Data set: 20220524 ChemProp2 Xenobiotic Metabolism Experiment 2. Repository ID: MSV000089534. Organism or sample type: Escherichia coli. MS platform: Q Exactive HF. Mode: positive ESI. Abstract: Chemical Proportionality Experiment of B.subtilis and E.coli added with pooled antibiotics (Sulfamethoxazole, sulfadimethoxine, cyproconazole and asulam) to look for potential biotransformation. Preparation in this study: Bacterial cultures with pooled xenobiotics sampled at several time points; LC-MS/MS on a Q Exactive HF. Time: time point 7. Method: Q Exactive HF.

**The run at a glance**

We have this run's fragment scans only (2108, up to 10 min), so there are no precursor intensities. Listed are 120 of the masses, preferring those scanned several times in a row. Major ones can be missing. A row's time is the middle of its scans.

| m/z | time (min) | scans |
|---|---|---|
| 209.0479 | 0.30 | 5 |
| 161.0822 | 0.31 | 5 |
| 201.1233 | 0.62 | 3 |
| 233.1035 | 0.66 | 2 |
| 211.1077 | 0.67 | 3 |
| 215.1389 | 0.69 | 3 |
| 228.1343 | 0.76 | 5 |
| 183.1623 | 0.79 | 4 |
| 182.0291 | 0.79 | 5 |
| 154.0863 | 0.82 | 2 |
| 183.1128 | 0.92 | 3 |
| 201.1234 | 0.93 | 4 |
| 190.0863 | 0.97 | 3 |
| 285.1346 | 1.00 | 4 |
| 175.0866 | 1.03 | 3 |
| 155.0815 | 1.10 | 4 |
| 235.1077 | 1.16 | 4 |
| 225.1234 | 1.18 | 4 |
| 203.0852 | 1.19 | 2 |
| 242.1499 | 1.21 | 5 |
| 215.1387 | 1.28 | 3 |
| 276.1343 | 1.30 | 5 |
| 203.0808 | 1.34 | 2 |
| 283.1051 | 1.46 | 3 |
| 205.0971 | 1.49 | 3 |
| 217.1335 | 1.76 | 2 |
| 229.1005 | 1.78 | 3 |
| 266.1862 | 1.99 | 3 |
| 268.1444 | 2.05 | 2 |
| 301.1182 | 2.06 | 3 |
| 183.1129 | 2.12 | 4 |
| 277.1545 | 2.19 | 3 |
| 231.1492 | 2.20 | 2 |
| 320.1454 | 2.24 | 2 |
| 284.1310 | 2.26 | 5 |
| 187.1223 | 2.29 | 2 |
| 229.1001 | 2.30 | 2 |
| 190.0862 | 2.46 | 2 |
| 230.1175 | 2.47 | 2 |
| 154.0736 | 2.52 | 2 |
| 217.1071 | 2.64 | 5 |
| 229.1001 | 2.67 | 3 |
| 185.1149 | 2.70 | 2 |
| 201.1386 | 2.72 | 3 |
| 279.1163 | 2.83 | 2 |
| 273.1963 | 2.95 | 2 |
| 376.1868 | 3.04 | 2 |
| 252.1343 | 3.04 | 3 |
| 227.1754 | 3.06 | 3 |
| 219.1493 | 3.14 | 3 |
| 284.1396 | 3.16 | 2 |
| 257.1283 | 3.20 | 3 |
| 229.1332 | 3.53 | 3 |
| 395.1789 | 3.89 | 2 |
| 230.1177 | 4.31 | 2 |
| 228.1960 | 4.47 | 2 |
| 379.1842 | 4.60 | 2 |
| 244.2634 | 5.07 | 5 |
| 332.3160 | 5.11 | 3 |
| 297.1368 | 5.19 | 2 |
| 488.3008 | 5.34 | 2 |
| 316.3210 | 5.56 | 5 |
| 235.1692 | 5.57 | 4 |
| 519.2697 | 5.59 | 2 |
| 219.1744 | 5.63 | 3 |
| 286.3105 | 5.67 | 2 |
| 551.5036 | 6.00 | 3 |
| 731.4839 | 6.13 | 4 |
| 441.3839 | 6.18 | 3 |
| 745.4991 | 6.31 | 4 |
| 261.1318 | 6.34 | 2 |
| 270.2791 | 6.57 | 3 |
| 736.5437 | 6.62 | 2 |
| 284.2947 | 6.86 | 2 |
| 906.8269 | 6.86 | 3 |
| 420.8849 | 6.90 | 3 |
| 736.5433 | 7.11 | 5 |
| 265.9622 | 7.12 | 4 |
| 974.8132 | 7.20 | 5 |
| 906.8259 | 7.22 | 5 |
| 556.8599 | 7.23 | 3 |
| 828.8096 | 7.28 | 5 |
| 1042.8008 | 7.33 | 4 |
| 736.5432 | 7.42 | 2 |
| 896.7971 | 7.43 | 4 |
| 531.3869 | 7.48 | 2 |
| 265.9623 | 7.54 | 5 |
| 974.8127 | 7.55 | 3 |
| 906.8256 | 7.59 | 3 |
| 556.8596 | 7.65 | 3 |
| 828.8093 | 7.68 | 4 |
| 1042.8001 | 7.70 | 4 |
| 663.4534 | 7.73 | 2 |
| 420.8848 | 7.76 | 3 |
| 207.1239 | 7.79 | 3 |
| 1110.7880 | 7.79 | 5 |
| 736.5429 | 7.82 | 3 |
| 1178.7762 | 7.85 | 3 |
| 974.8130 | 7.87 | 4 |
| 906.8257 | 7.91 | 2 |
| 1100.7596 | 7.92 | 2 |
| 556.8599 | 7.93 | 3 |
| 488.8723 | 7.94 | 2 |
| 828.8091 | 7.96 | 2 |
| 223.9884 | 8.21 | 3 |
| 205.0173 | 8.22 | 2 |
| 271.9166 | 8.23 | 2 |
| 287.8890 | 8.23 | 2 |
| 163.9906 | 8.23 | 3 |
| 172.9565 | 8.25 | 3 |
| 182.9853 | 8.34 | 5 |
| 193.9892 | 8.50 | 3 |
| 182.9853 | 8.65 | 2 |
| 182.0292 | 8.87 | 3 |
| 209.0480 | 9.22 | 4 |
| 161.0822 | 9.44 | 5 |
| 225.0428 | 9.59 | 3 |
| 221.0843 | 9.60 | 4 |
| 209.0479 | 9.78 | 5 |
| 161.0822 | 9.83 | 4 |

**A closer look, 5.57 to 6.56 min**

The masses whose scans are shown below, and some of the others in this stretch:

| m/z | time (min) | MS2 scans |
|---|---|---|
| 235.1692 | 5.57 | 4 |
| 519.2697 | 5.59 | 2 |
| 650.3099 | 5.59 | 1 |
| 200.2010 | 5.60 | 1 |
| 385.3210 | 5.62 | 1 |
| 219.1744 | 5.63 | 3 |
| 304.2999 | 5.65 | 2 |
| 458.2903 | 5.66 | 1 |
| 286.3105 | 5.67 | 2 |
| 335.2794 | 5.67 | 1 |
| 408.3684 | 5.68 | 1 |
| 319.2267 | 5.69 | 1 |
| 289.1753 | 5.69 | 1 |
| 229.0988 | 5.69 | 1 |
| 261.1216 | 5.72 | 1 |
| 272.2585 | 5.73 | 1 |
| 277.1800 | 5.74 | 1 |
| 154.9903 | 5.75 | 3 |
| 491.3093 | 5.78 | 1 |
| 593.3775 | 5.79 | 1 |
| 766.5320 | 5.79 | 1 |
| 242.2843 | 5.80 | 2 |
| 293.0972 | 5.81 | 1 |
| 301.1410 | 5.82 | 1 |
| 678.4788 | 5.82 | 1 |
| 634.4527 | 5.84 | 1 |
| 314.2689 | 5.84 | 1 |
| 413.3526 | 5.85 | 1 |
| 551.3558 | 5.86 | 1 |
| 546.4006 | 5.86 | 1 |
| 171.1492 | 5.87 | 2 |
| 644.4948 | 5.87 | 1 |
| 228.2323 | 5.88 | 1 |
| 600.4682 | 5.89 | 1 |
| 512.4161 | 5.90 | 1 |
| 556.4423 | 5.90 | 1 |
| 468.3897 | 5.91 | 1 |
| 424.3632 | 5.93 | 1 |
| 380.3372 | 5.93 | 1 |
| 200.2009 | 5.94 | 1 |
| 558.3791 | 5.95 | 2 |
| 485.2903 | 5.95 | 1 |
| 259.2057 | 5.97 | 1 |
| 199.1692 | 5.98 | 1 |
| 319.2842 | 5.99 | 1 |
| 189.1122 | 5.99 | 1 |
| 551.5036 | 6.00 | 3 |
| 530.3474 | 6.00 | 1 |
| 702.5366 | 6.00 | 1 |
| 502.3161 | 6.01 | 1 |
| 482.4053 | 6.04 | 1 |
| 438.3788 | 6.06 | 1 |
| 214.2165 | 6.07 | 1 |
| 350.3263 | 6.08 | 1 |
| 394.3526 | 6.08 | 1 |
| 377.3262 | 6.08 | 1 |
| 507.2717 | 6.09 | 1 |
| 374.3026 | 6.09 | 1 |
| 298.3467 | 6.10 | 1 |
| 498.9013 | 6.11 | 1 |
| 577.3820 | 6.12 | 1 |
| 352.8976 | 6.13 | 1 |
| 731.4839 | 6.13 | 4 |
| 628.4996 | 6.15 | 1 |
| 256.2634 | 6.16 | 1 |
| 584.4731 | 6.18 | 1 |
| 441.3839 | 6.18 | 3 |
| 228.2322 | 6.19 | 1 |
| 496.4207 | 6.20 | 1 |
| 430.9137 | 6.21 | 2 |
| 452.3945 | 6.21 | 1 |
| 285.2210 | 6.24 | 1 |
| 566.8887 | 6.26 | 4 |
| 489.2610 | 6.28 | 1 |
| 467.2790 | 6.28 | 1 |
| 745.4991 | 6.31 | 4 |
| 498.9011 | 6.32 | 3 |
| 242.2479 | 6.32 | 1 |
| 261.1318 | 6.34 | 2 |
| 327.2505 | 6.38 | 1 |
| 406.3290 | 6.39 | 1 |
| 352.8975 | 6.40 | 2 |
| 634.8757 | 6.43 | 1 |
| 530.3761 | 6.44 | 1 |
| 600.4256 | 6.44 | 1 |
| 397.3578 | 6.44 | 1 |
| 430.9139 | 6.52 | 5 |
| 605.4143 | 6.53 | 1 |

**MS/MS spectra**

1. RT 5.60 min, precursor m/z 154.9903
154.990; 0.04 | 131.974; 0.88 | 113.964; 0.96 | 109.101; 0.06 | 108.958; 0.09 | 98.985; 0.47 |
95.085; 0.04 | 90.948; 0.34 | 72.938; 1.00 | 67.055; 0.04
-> Reads as inorganic or metal-containing ion.

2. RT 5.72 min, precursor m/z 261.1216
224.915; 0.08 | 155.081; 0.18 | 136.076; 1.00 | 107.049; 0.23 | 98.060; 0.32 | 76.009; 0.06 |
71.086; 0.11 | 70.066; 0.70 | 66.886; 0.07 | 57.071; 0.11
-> Low-mass fragments fit 136.076 C8H10NO+, 107.049 C7H7O+, 98.060 C5H8NO+, 71.086 C5H11+, 70.066 C4H8N+. Possible markers: 136.076 (tyrosine immonium), 70.066 (proline immonium).

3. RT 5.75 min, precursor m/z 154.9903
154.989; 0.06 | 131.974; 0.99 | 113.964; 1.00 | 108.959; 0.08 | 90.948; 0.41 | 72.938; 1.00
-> Reads as inorganic or metal-containing ion.

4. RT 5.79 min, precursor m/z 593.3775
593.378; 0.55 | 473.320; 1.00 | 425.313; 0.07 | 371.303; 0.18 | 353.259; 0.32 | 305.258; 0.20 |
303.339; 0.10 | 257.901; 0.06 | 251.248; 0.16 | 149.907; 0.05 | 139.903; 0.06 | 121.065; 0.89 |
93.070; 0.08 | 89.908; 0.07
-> Low-mass fragments fit 121.065 C8H9O+, 93.070 C7H9+.

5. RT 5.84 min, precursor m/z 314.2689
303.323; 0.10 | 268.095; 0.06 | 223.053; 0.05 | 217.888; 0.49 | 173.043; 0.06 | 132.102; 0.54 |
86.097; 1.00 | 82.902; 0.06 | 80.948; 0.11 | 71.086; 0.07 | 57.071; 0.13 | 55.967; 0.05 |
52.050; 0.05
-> N-palmitoylglycine, CCCCCCCCCCCCCCCC(=O)NCC(=O)O or a close isomer (C18H35NO3, [M+H]+). This scan alone may not settle the call.
Peaks:
- 132.102 = C6H14NO2+ (loss of C12H22O)
- 86.097 = C5H12N+
- 71.086 = C5H11+
- 57.071 = C4H9+

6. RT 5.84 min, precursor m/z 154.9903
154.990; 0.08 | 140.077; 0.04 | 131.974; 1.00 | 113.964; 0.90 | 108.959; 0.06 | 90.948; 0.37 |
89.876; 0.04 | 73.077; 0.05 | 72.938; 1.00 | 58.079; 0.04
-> Reads as inorganic or metal-containing ion.

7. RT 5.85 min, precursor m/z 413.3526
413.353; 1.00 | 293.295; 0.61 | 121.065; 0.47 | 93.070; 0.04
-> Likely formula C27H44N2O ([M+H]+, ion C27H45N2O+).
Peaks:
- 413.353 = C27H45N2O+ (precursor)
- 293.295 = C19H37N2+ (loss of C8H8O)
- 121.065 = C8H9O+
- 93.070 = C7H9+

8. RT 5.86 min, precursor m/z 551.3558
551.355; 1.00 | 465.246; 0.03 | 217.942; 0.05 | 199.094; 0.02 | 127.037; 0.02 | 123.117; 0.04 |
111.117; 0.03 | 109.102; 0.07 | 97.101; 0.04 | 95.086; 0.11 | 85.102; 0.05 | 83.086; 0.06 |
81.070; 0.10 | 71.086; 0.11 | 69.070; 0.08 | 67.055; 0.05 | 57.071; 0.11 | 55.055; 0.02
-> Likely formula C29H52O8 ([M+Na]+, ion C29H52NaO8+). Class: Benzene and substituted derivatives.
Peaks:
- 551.355 = C29H52NaO8+ (precursor)
- 465.246 = C23H38NaO8+ (loss of C6H14)
- 199.094 = C8H16NaO4+
- 127.037 = C4H8NaO3+
- 123.117 = C9H15+
- 111.117 = C8H15+
- 109.102 = C8H13+
- 97.101 = C7H13+
- 95.086 = C7H11+
- 85.102 = C6H13+
- 83.086 = C6H11+
- 81.070 = C6H9+
- 71.086 = C5H11+
- 69.070 = C5H9+
- 67.055 = C5H7+
- 57.071 = C4H9+
- 55.055 = C4H7+
Candidates for C29H52O8 [M+Na]+, with the chance of each:
- 0.16 CCCCCCC(C)(C)c1ccc(OCCOCCOCCOCCOCCOCCOCCO)cc1
- 0.84 not listed

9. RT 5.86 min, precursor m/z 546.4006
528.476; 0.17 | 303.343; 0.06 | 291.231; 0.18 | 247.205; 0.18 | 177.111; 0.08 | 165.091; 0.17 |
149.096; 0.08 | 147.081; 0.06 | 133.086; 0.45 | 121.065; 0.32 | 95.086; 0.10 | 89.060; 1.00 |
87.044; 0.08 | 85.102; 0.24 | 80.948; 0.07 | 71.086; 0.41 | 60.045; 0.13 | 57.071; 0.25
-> Comes out with scan 8, and together they fit one molecule, C29H52O8, as [M+Na]+ there and [M+NH4]+ here. [M+NH4]+ of C29H52O8; best candidate, uncertain: CCCCCCCCCc1ccc(OCCOCCOCCOCCOCCOCCOCCO)cc1.
Peaks:
- 165.091 = C10H13O2+
- 149.096 = C10H13O+
- 147.081 = C10H11O+
- 121.065 = C8H9O+
- 95.086 = C7H11+
- 87.044 = C4H7O2+
- 85.102 = C6H13+
- 71.086 = C5H11+
- 57.071 = C4H9+
Candidates for C29H52O8 [M+NH4]+, with the chance of each:
- 0.53 CCCCCCCCCc1ccc(OCCOCCOCCOCCOCCOCCOCCO)cc1
- 0.09 CCCCCCC(C)(C)c1ccc(OCCOCCOCCOCCOCCOCCOCCO)cc1
- 0.04 CCC(C)CCC(CC)c1ccc(OCCOCCOCCOCCOCCOCCOCCO)cc1
- 0.34 not listed

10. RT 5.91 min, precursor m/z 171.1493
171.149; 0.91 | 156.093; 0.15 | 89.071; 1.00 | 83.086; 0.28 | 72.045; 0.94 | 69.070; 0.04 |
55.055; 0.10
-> Likely formula C9H18N2O ([M+H]+, ion C9H19N2O+).
Peaks:
- 171.149 = C9H19N2O+ (precursor)
- 89.071 = C3H9N2O+ (loss of C6H10)
- 83.086 = C6H11+ (loss of C3H8N2O)
- 72.045 = C3H6NO+ (loss of C6H13N)
- 55.055 = C4H7+ (loss of C5H12N2O)
Candidates for C9H18N2O [M+H]+, with the chance of each:
- 0.28 3-Cyclohexyl-1,1-dimethylurea, CN(C)C(=O)NC1CCCCC1
- 0.72 not listed

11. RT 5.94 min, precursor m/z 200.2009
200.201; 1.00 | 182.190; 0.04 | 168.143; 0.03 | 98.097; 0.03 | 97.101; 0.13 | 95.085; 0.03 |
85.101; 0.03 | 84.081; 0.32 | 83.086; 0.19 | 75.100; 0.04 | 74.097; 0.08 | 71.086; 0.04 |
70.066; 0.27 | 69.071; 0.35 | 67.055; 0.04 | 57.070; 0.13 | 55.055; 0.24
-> Likely formula C12H25NO ([M+H]+, ion C12H26NO+).
Peaks:
- 200.201 = C12H26NO+ (precursor)
- 182.190 = C12H24N+ (loss of H2O)
- 98.097 = C6H12N+ (loss of C6H14O)
- 97.101 = C7H13+ (loss of C5H13NO)
- 95.085 = C7H11+
- 85.101 = C6H13+ (loss of C6H13NO)
- 84.081 = C5H10N+ (loss of C7H16O)
- 83.086 = C6H11+ (loss of C6H15NO)
- 74.097 = C4H12N+ (loss of C8H14O)
- 71.086 = C5H11+ (loss of C7H15NO)
- 70.066 = C4H8N+ (loss of C8H18O)
- 69.071 = C5H9+ (loss of C7H17NO)
- 67.055 = C5H7+
- 57.070 = C4H9+ (loss of C8H17NO)
- 55.055 = C4H7+ (loss of C8H19NO)

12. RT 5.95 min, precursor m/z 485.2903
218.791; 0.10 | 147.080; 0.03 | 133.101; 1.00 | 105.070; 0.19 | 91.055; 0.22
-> [M+H]+ of C29H40O6, probably CCCc1ccc(C2OC(C(O)CO)C3OC(c4ccc(CCC)cc4)OC(CCC)C3O2)cc1.
Peaks:
- 133.101 = C10H13+
- 105.070 = C8H9+
- 91.055 = C7H7+ benzyl/tropylium
Candidates for C29H40O6 [M+H]+, with the chance of each:
- 0.86 CCCc1ccc(C2OC(C(O)CO)C3OC(c4ccc(CCC)cc4)OC(CCC)C3O2)cc1
- 0.14 not listed

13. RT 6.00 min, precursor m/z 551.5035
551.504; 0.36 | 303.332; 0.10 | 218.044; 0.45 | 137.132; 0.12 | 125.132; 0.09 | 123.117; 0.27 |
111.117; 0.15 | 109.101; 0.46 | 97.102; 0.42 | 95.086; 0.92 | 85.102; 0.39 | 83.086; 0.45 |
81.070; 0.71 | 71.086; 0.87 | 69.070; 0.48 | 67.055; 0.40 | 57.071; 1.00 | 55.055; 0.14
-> Best ion formula, uncertain: C35H67O4+.
Peaks:
- 551.504 = C35H67O4+ (precursor)
- 137.132 = C10H17+
- 125.132 = C9H17+
- 123.117 = C9H15+
- 111.117 = C8H15+
- 109.101 = C8H13+
- 97.102 = C7H13+
- 95.086 = C7H11+
- 85.102 = C6H13+
- 83.086 = C6H11+
- 81.070 = C6H9+
- 71.086 = C5H11+
- 69.070 = C5H9+
- 67.055 = C5H7+
- 57.071 = C4H9+
- 55.055 = C4H7+

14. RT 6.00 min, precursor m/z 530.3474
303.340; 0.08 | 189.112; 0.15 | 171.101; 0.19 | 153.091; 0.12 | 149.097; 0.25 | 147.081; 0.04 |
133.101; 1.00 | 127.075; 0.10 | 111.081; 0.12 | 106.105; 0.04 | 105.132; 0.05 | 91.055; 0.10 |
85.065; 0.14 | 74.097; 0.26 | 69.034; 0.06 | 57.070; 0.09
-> Composition C31H48NO6+; not identified further.
Peaks:
- 189.112 = C9H17O4+
- 171.101 = C9H15O3+
- 153.091 = C9H13O2+
- 149.097 = C10H13O+
- 147.081 = C10H11O+
- 133.101 = C10H13+
- 127.075 = C7H11O2+
- 111.081 = C7H11O+
- 91.055 = C7H7+
- 85.065 = C5H9O+
- 69.034 = C4H5O+
- 57.070 = C4H9+

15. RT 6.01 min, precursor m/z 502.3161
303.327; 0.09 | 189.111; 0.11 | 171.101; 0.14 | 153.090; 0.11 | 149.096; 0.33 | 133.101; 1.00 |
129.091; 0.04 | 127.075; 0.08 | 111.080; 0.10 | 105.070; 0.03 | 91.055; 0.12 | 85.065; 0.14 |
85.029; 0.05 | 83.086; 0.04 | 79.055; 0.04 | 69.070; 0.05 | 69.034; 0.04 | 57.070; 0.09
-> Comes out with scan 12, and together they fit one molecule, C29H40O6, as [M+H]+ there and [M+NH4]+ here. C29H40O6, [M+NH4]+: CCCc1ccc(C2OC(C(O)CO)C3OC(c4ccc(CCC)cc4)OC(CCC)C3O2)cc1 or an isomer (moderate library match).
Peaks:
- 189.111 = C9H17O4+
- 171.101 = C9H15O3+
- 153.090 = C9H13O2+
- 149.096 = C10H13O+
- 133.101 = C10H13+
- 105.070 = C8H9+
- 91.055 = C7H7+
- 85.065 = C5H9O+
- 79.055 = C6H7+

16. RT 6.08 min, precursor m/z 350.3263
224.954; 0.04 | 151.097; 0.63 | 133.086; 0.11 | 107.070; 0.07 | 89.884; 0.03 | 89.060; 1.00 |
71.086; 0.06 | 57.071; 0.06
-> Likely formula C19H40O4 ([M+NH4]+, ion C19H44NO4+).
Peaks:
- 151.097 = C6H15O4+ (loss of C13H29N)
- 107.070 = C4H11O3+
- 71.086 = C5H11+
- 57.071 = C4H9+
Candidates for C19H40O4 [M+NH4]+, with the chance of each:
- 0.50 2-[2-(2-tridecoxyethoxy)ethoxy]ethanol, CCCCCCCCCCCCCOCCOCCOCCO
- 0.09 2-[2-(2-tridecan-2-yloxyethoxy)ethoxy]ethanol, CCCCCCCCCCCC(C)OCCOCCOCCO
- 0.41 not listed

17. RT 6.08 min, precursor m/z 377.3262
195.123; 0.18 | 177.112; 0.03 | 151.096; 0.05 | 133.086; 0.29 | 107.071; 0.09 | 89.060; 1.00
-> Likely formula C21H44O5 ([M+H]+, ion C21H45O5+).
Peaks:
- 195.123 = C8H19O5+ (loss of C13H26)
- 151.096 = C6H15O4+
- 107.071 = C4H11O3+
Candidates for C21H44O5 [M+H]+, with the chance of each:
- 0.46 2-[2-[2-(2-tridecoxyethoxy)ethoxy]ethoxy]ethanol, CCCCCCCCCCCCCOCCOCCOCCOCCO
- 0.03 2-[2-[2-[2-(11-methyldodecoxy)ethoxy]ethoxy]ethoxy]ethanol, CC(C)CCCCCCCCCCOCCOCCOCCOCCO
- 0.51 not listed

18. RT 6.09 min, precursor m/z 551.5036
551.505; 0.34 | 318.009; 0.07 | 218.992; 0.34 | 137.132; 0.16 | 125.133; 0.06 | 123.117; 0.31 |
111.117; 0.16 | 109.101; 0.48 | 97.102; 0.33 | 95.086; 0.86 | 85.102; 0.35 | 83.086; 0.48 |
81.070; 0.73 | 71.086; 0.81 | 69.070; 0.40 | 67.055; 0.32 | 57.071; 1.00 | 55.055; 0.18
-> Best ion formula, uncertain: C35H67O4+.
Peaks:
- 551.505 = C35H67O4+ (precursor)
- 137.132 = C10H17+
- 125.133 = C9H17+
- 123.117 = C9H15+
- 111.117 = C8H15+
- 109.101 = C8H13+
- 97.102 = C7H13+
- 95.086 = C7H11+
- 85.102 = C6H13+
- 83.086 = C6H11+
- 81.070 = C6H9+
- 71.086 = C5H11+
- 69.070 = C5H9+
- 67.055 = C5H7+
- 57.071 = C4H9+
- 55.055 = C4H7+

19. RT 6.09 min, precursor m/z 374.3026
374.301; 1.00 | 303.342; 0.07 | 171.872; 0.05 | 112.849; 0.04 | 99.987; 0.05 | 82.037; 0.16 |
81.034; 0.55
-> Composition C22H41NNaO2+; not identified further. This ion alone may not settle the call.
Peaks:
- 374.301 = C22H41NNaO2+ (precursor)
- 81.034 = C5H5O+

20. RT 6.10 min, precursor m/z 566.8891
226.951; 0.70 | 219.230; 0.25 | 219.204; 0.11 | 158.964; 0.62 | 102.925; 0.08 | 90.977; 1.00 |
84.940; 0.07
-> Reads as salt cluster ion.

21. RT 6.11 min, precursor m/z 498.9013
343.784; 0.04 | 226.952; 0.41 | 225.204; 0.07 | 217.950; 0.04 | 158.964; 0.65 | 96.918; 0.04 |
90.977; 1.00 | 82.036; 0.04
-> Reads as salt cluster ion.

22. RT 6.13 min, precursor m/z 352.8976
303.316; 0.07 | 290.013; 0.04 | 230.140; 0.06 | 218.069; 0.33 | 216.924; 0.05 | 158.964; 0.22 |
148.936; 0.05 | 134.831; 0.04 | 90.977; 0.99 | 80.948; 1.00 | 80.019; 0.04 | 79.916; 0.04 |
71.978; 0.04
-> Reads as inorganic or metal-containing ion.

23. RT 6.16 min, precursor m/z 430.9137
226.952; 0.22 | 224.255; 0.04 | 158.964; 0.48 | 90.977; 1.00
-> Reads as salt cluster ion.

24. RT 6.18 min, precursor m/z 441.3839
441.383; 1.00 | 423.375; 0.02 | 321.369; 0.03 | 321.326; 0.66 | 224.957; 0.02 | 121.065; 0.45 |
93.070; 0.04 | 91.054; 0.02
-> Composition C29H49N2O+; not identified further.
Peaks:
- 441.383 = C29H49N2O+ (precursor)
- 321.326 = C21H41N2+ (loss of C8H8O)
- 121.065 = C8H9O+
- 93.070 = C7H9+

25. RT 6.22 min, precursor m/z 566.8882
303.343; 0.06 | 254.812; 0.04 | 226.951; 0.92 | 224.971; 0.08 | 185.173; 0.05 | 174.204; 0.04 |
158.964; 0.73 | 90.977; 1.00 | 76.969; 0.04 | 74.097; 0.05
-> Reads as salt cluster ion.

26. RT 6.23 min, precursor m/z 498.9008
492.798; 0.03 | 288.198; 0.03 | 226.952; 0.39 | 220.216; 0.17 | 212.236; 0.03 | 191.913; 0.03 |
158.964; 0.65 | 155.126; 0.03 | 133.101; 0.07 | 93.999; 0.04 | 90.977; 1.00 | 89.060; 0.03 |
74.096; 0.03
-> Reads as salt cluster ion.

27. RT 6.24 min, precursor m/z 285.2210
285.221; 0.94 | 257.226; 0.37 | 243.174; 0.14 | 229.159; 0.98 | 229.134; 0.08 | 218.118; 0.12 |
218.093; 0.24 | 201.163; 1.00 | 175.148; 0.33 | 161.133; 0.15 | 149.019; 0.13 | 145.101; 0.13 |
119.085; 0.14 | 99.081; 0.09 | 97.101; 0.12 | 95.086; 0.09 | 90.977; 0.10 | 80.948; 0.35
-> Composition C20H29O+; not identified further.
Peaks:
- 285.221 = C20H29O+ (precursor)
- 257.226 = C19H29+ (loss of CO)
- 243.174 = C17H23O+ (loss of C3H6)
- 229.159 = C16H21O+ (loss of C4H8)
- 201.163 = C15H21+ (loss of C5H8O)
- 175.148 = C13H19+ (loss of C7H10O)
- 161.133 = C12H17+ (loss of C8H12O)
- 145.101 = C11H13+ (loss of C9H16O)
- 119.085 = C9H11+ (loss of C11H18O)
- 99.081 = C6H11O+ (loss of C14H18)
- 97.101 = C7H13+ (loss of C13H16O)
- 95.086 = C7H11+ (loss of C13H18O)

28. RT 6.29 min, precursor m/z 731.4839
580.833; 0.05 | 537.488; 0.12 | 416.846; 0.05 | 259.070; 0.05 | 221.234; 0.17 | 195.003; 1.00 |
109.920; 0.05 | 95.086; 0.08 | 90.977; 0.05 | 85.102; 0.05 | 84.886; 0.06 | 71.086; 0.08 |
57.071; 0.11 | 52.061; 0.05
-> Best ion formula, uncertain: C37H73NaO10P+.
Peaks:
- 537.488 = C34H65O4+ (loss of C3H8NaO6P)
- 259.070 = C9H17NaO5P+
- 195.003 = C3H9NaO6P+
- 95.086 = C7H11+
- 85.102 = C6H13+
- 71.086 = C5H11+
- 57.071 = C4H9+

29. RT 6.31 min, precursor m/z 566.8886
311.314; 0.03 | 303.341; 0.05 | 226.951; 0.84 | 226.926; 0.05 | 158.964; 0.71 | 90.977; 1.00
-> Reads as salt cluster ion.

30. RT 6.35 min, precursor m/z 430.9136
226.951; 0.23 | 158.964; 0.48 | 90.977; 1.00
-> Reads as salt cluster ion.

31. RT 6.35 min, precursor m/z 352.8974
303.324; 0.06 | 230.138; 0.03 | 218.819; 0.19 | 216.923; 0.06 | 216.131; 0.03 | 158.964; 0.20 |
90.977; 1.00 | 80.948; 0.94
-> Reads as inorganic or metal-containing ion.

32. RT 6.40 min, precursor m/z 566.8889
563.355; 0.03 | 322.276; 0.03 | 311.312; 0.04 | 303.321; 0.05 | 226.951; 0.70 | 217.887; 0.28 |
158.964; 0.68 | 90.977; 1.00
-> Reads as salt cluster ion.

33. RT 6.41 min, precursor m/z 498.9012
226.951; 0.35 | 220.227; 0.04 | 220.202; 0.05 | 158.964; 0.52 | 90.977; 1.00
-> Reads as salt cluster ion.

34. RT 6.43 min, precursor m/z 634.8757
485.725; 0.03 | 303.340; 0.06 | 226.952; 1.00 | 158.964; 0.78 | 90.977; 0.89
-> Reads as salt cluster ion.

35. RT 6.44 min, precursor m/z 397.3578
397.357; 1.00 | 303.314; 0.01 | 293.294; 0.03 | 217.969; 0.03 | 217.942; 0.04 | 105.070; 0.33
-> Composition C27H45N2+; not identified further.
Peaks:
- 397.357 = C27H45N2+ (precursor)
- 105.070 = C8H9+

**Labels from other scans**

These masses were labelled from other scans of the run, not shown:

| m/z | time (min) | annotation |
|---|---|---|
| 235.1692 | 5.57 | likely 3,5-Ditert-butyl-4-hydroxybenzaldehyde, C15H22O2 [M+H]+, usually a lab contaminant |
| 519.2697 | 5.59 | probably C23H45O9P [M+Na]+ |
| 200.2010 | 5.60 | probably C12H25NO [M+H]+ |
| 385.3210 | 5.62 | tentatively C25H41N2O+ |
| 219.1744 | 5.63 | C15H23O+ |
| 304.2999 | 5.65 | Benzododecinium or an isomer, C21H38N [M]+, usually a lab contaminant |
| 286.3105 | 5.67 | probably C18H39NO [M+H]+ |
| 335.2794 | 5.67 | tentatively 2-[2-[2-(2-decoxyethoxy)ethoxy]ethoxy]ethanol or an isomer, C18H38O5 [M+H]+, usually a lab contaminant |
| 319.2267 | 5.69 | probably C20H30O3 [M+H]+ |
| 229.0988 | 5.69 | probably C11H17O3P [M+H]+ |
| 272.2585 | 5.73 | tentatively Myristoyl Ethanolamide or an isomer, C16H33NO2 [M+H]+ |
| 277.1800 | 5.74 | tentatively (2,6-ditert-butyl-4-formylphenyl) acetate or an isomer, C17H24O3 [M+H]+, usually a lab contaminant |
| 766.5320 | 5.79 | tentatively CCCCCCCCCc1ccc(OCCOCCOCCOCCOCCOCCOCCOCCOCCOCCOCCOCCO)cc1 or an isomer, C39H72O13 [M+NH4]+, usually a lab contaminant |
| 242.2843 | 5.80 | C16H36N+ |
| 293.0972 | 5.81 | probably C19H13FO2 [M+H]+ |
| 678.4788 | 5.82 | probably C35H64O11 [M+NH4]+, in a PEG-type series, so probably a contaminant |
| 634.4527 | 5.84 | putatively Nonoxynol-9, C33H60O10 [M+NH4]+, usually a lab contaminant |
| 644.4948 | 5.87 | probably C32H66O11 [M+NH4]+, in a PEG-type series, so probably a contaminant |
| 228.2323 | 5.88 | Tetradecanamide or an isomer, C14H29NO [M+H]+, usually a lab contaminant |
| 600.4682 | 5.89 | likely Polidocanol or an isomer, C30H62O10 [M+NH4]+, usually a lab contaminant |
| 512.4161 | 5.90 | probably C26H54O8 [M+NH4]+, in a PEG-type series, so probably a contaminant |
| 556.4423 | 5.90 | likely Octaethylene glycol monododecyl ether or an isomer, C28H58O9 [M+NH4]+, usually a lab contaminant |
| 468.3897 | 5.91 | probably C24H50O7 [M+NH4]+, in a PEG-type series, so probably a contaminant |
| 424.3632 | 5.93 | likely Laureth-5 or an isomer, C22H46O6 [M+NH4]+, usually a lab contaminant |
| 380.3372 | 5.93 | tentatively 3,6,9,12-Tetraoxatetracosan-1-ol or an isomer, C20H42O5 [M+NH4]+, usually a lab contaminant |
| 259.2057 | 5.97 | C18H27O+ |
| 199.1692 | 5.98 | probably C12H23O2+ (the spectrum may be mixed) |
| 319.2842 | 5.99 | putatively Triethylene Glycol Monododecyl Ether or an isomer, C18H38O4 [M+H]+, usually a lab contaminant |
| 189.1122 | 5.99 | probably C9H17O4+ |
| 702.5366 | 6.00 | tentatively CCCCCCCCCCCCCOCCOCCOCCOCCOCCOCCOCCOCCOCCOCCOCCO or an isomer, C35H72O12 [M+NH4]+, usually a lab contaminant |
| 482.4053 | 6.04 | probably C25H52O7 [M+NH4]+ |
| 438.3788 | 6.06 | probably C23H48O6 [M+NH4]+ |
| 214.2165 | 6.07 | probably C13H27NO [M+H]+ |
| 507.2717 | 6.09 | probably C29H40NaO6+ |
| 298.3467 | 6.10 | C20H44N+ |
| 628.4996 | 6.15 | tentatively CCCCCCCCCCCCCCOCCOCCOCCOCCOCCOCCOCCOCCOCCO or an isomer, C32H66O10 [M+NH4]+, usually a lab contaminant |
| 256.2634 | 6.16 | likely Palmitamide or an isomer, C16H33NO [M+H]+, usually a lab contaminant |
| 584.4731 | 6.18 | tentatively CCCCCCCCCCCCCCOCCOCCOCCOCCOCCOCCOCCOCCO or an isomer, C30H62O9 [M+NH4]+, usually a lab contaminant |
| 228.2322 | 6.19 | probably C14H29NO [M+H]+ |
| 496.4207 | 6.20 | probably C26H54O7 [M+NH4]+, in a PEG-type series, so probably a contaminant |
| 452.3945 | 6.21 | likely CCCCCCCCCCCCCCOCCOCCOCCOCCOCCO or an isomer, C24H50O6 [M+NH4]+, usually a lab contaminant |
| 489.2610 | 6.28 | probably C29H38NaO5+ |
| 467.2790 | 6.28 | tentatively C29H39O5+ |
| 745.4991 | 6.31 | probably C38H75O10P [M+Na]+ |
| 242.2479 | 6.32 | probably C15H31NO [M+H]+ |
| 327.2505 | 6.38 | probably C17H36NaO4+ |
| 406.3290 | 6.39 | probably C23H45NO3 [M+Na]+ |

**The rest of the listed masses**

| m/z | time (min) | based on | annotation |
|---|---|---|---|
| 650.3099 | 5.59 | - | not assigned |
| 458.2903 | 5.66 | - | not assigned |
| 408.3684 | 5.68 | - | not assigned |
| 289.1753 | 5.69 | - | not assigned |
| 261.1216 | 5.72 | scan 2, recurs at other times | not assigned (perhaps background, or a peak's tail) |
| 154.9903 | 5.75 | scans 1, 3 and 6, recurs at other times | probably an inorganic or metal-containing ion (perhaps background, or a peak's tail) |
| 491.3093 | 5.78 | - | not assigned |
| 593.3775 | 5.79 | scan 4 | not assigned |
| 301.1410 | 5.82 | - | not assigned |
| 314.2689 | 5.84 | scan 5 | likely N-palmitoylglycine or an isomer, C18H35NO3 [M+H]+ |
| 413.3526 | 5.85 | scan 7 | probably C27H44N2O [M+H]+ |
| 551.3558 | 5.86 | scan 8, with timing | probably [M+Na]+ of the molecule that gives 546.4006 (tentatively CCCCCCCCCc1ccc(OCCOCCOCCOCCOCCOCCOCCO)cc1), usually a lab contaminant |
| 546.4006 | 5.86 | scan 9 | tentatively CCCCCCCCCc1ccc(OCCOCCOCCOCCOCCOCCOCCO)cc1, C29H52O8 [M+NH4]+, usually a lab contaminant |
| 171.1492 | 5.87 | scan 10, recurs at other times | probably C9H18N2O [M+H]+ (perhaps background, or a peak's tail) |
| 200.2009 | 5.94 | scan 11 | probably C12H25NO [M+H]+ |
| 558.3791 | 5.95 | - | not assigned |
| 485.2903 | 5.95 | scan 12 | likely CCCc1ccc(C2OC(C(O)CO)C3OC(c4ccc(CCC)cc4)OC(CCC)C3O2)cc1, C29H40O6 [M+H]+ |
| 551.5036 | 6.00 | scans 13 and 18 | tentatively C35H67O4+ |
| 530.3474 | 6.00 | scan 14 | C31H48NO6+ |
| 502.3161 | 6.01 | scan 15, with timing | probably [M+NH4]+ of the molecule that gives 485.2903 (C29H40O6) |
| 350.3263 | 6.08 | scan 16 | probably C19H40O4 [M+NH4]+ |
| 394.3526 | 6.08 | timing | probably [M+NH4]+ of the molecule that gives 377.3262 (C21H44O5) |
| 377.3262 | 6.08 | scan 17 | probably C21H44O5 [M+H]+ |
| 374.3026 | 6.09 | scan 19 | probably C22H41NNaO2+ |
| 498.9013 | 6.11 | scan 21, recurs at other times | probably a salt cluster ion (perhaps background, or a peak's tail) |
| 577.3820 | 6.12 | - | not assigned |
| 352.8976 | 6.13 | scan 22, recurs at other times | probably an inorganic or metal-containing ion (perhaps background, or a peak's tail) |
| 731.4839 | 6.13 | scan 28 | tentatively C37H73NaO10P+ |
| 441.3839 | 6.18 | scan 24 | C29H49N2O+ |
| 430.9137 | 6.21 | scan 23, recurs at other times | probably a salt cluster ion (perhaps background, or a peak's tail) |
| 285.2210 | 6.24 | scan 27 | C20H29O+ |
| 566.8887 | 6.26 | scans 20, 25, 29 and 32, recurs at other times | probably a salt cluster ion (perhaps background, or a peak's tail) |
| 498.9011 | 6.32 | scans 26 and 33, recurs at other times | probably a salt cluster ion (perhaps background, or a peak's tail) |
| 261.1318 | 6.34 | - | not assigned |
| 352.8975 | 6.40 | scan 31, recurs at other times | probably an inorganic or metal-containing ion (perhaps background, or a peak's tail) |
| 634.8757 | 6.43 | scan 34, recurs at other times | probably a salt cluster ion (perhaps background, or a peak's tail) |
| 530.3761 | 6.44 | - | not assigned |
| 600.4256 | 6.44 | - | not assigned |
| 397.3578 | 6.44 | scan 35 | C27H45N2+ |
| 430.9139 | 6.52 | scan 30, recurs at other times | probably a salt cluster ion (perhaps background, or a peak's tail) |
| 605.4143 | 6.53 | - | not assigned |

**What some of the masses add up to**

- At 5.86 min, 2 masses probably come from one molecule, tentatively CCCCCCCCCc1ccc(OCCOCCOCCOCCOCCOCCOCCO)cc1 (C29H52O8), usually a lab contaminant: 546.4006 [M+NH4]+ and 551.3558 [M+Na]+.
- At 5.95 min, 2 masses probably come from one molecule, likely CCCc1ccc(C2OC(C(O)CO)C3OC(c4ccc(CCC)cc4)OC(CCC)C3O2)cc1 (C29H40O6): 485.2903 [M+H]+ and 502.3161 [M+NH4]+.
- At 6.08 min, 2 masses probably come from one molecule, C21H44O5: 377.3262 [M+H]+ and 394.3526 [M+NH4]+.